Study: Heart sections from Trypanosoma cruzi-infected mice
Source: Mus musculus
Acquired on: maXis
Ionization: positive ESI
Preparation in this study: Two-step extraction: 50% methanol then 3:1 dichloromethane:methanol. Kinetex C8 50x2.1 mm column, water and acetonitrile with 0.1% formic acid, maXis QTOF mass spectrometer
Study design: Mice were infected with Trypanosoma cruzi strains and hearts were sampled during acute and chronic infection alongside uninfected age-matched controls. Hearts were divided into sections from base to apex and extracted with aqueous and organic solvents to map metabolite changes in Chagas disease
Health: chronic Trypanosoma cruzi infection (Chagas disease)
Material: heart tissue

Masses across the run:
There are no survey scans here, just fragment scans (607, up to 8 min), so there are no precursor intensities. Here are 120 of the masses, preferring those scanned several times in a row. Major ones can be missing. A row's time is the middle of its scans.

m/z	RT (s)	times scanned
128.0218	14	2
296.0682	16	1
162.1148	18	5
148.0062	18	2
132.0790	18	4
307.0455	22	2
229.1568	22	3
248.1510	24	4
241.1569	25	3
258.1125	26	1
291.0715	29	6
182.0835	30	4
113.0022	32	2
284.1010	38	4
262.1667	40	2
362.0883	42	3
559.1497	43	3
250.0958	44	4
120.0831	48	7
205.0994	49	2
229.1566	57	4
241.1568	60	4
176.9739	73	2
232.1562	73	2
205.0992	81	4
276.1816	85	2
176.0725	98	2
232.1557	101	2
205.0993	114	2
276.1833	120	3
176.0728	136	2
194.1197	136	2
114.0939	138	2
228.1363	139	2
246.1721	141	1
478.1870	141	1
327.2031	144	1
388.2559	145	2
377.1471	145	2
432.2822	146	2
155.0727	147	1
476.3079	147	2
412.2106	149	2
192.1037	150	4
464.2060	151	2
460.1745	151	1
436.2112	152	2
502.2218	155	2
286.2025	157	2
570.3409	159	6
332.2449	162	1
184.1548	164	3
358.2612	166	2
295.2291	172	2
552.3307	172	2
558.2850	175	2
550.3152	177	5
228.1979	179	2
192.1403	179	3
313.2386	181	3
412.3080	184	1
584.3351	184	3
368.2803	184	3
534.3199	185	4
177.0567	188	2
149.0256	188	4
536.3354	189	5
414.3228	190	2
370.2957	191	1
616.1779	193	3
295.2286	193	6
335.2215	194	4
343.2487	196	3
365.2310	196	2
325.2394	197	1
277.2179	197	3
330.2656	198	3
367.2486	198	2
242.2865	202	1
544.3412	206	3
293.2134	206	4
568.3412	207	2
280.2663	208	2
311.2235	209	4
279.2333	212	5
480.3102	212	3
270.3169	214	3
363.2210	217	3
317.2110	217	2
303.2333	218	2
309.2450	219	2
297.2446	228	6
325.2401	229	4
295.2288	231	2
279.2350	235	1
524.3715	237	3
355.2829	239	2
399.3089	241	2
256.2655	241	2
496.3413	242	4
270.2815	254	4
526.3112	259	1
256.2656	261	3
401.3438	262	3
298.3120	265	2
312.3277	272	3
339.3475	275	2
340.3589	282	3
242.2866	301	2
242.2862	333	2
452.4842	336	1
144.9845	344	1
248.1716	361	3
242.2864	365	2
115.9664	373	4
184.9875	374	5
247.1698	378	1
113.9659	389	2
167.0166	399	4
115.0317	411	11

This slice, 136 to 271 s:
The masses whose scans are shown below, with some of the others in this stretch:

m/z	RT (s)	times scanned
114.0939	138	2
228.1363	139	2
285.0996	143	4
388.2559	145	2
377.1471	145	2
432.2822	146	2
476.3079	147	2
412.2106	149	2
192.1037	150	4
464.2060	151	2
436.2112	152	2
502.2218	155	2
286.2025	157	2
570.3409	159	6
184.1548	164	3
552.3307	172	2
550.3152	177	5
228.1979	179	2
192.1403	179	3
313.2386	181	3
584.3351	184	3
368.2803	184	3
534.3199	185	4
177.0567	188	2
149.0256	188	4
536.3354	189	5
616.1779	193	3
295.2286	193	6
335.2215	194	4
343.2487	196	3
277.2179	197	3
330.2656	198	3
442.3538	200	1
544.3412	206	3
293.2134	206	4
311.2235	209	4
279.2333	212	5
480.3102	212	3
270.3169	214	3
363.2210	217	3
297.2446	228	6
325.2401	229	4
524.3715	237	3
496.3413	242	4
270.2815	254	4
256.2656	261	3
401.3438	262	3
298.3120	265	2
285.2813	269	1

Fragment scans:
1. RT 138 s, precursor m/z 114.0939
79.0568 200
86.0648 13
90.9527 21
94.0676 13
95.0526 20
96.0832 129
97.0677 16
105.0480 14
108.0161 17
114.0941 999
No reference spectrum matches. Formula: undetermined. Precursor loses H2O to 96.0832, H2O + NH3 to 79.0568.

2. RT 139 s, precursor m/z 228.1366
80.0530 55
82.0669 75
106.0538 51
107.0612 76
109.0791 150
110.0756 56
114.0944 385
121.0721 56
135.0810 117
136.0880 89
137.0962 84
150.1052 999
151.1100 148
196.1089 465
Ion formula probably C10H18N3O3+.

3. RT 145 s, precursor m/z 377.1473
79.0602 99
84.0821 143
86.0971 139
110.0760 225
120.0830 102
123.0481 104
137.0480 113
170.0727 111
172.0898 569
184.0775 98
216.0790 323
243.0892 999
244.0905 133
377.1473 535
Likely Riboflavin, Cc1cc2nc3c(=O)[nH]c(=O)nc-3n(CC(O)C(O)C(O)CO)c2cc1C (C17H20N4O6, [M+H]+).
Chance of each structure for C17H20N4O6 [M+H]+: Riboflavin, Cc1cc2nc3c(=O)[nH]c(=O)nc-3n(CC(O)C(O)C(O)CO)c2cc1C: 74%; Cc1cc2nc(-c3nnco3)c(=O)n(CC(O)C(O)C(O)CO)c2cc1C: 7%; Cc1cc2nc3[nH]c(=O)n(CC(O)C(O)C(O)CO)c(=O)c3nc2cc1C: 6%; none of these: 13%
Peaks: 84.0821 = C5H10N+; 86.0971 = C5H12N+; 184.0775 = C12H10NO+ (C5H11N3O5 lost); 243.0892 = C12H11N4O2+ (piece *n1c2nc(=O)[nH]c(=O)c-2nc2cc(C)c(C)cc21); 377.1473 = precursor

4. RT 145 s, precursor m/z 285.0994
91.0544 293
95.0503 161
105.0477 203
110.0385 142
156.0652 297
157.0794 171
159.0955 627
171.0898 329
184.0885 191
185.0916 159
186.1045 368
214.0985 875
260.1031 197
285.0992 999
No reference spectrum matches. Formula: undetermined. Small ions: 91.0544 C7H7+. Commonly read as 91.0544 (benzyl or tropylium), though other structures fit.

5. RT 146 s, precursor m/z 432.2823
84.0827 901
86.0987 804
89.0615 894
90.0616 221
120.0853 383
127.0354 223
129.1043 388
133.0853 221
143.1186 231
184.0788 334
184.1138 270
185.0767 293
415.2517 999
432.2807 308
Ion formula probably C18H42NO10+. This spectrum alone may not be enough to confirm it. Some main peaks are unassigned, so the spectrum may be mixed.

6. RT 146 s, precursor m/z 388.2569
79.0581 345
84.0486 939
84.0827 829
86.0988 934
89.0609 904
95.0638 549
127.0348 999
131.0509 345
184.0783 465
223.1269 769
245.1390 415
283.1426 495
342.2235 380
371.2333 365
Ion formula probably C16H38NO9+. A better scan would help confirm this. Some main peaks are unassigned, so the spectrum may be mixed.

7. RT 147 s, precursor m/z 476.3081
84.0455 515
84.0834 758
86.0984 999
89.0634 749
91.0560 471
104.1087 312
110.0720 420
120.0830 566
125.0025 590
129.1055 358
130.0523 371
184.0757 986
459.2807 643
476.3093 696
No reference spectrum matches. Formula: undetermined. Precursor loses NH3 to 459.2807. Small ions: 104.1087 C5H14NO+, 84.0455 C4H6NO+. Commonly read as 104.1087 (choline), 84.0455 (glutamate or glutamine fragment), though other structures fit.

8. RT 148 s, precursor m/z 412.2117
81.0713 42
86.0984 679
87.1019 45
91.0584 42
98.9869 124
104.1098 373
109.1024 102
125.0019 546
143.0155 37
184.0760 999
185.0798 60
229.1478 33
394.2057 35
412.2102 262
Tentatively the lipid LPC 9:1;O (C17H34NO8P, [M+H]+).
Peaks: 81.0713 = C6H9+; 109.1024 = C8H13+; 184.0760 = C12H10NO+; 412.2102 = precursor

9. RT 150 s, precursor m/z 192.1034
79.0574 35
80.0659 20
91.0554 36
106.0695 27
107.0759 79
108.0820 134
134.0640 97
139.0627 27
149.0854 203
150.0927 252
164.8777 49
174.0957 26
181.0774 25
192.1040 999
Composition C11H14NO2+; not identified further. A better scan would help confirm this.

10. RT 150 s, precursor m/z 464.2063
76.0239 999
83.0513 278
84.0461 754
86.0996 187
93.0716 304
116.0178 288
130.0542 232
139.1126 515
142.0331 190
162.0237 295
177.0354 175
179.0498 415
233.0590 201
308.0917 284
Likely formula C19H33N3O8S ([M+H]+, ion C19H34N3O8S+).
Peaks: 84.0461 = C4H6NO+; 93.0716 = C7H9+; 116.0178 = C4H6NOS+; 139.1126 = C9H15O+; 162.0237 = C5H8NO3S+; 308.0917 = C10H18N3O6S+ (C9H16O2 lost)

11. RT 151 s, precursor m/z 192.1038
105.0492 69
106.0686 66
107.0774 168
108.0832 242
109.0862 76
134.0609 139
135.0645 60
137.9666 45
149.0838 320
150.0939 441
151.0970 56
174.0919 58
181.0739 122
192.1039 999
Composition C11H14NO2+; not identified further. A better scan would help confirm this.

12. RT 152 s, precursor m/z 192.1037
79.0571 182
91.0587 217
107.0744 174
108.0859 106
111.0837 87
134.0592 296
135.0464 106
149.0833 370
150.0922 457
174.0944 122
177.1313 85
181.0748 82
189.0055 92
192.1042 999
Ion formula probably C11H14NO2+.
Peaks: 134.0592 = C8H8NO+ (C3H6O lost); 150.0922 = C9H12NO+ (C2H2O lost); 192.1042 = precursor

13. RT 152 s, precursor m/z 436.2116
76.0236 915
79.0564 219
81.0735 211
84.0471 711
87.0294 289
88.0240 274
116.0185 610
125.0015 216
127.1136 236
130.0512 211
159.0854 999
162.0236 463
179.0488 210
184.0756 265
Likely formula C18H33N3O7S ([M+H]+, ion C18H34N3O7S+).

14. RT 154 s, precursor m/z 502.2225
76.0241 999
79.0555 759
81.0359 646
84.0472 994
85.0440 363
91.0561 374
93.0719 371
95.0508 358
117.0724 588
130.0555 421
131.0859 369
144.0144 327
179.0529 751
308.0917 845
Likely formula C22H35N3O8S ([M+H]+, ion C22H36N3O8S+). Likely class: Carboxylic acids and derivatives. A better scan would help confirm this.
Chance of each structure for C22H35N3O8S [M+H]+: CCCCCC=CC=CC(CC(=O)O)SCC(NC(=O)CCC(N)C(=O)O)C(=O)NCC(=O)O (in silico): 10%; none of these: 90%
Peaks: 79.0555 = C6H7+; 91.0561 = C4H11S+; 95.0508 = C6H7O+; 117.0724 = C6H13S+; 131.0859 = C10H11+; 179.0529 = C10H11OS+; 308.0917 = C10H18N3O6S+ (C12H18O2 lost)

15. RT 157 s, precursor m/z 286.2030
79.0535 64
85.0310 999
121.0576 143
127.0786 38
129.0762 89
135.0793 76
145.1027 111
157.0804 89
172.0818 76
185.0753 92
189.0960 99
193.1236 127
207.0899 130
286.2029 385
Composition C15H28NO4+; not identified further. A better scan would help confirm this. Some main peaks are unassigned, so the spectrum may be mixed.

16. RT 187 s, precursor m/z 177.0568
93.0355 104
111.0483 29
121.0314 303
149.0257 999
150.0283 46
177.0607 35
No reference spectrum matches. Ranked ion formulas (unconfirmed): C7H13O3S+ 0.58. The first would be C7H12O3S as [M+H]+. Assuming C7H13O3S+: peaks explained: 149.0257 C5H9O3S+, 121.0314 C4H9O2S+, 93.0355 C3H9OS+. Precursor loses C2H4 to 149.0257.

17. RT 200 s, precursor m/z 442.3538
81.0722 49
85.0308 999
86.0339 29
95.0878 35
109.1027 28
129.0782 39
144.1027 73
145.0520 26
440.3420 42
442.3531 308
Ion formula probably C25H48NO5+. A better scan would help confirm this. Some main peaks are unassigned, so the spectrum may be mixed.

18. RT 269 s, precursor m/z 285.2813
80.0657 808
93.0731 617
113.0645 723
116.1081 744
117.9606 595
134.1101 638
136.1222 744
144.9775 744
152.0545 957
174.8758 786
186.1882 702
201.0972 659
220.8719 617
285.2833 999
Ion formula probably C18H37O2+. A better scan would help confirm this.

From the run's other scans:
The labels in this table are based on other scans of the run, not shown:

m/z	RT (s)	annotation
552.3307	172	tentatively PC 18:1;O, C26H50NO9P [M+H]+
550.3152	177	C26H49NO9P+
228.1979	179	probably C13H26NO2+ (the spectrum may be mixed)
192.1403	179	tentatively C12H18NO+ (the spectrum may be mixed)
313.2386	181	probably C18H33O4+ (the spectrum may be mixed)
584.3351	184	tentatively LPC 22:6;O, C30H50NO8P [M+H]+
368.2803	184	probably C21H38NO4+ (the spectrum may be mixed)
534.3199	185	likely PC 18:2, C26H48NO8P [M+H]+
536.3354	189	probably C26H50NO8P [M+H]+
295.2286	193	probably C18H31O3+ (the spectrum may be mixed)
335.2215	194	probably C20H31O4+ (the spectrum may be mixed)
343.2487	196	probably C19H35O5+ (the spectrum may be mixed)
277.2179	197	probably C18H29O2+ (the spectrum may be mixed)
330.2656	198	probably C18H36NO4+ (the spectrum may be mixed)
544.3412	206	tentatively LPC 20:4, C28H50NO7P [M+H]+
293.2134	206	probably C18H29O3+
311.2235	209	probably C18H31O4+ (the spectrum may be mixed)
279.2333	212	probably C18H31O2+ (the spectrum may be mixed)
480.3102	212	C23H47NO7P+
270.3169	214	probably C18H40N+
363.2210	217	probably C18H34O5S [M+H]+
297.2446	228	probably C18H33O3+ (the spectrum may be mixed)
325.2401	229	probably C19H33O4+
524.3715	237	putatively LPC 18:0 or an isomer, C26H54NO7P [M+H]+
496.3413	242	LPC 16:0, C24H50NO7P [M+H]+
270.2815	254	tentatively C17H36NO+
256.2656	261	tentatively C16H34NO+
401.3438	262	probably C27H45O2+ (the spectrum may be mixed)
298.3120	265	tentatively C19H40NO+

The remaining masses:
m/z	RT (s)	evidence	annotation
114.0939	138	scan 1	unlabelled
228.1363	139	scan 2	tentatively C10H18N3O3+
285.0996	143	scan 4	unlabelled
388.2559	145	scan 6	tentatively C16H38NO9+ (the spectrum may be mixed)
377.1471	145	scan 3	likely Riboflavin, C17H20N4O6 [M+H]+
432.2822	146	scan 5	tentatively C18H42NO10+ (the spectrum may be mixed)
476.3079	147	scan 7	unlabelled
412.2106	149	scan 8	tentatively LPC 9:1;O, C17H34NO8P [M+H]+
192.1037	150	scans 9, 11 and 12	probably C11H14NO2+
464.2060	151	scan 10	probably C19H33N3O8S [M+H]+
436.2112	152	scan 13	probably C18H33N3O7S [M+H]+
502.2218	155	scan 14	probably C22H35N3O8S [M+H]+
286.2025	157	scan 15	probably C15H28NO4+ (the spectrum may be mixed)
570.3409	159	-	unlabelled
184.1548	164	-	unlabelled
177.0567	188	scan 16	unlabelled
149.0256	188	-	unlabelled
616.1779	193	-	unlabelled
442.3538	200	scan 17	tentatively C25H48NO5+ (the spectrum may be mixed)
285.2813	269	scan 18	tentatively C18H37O2+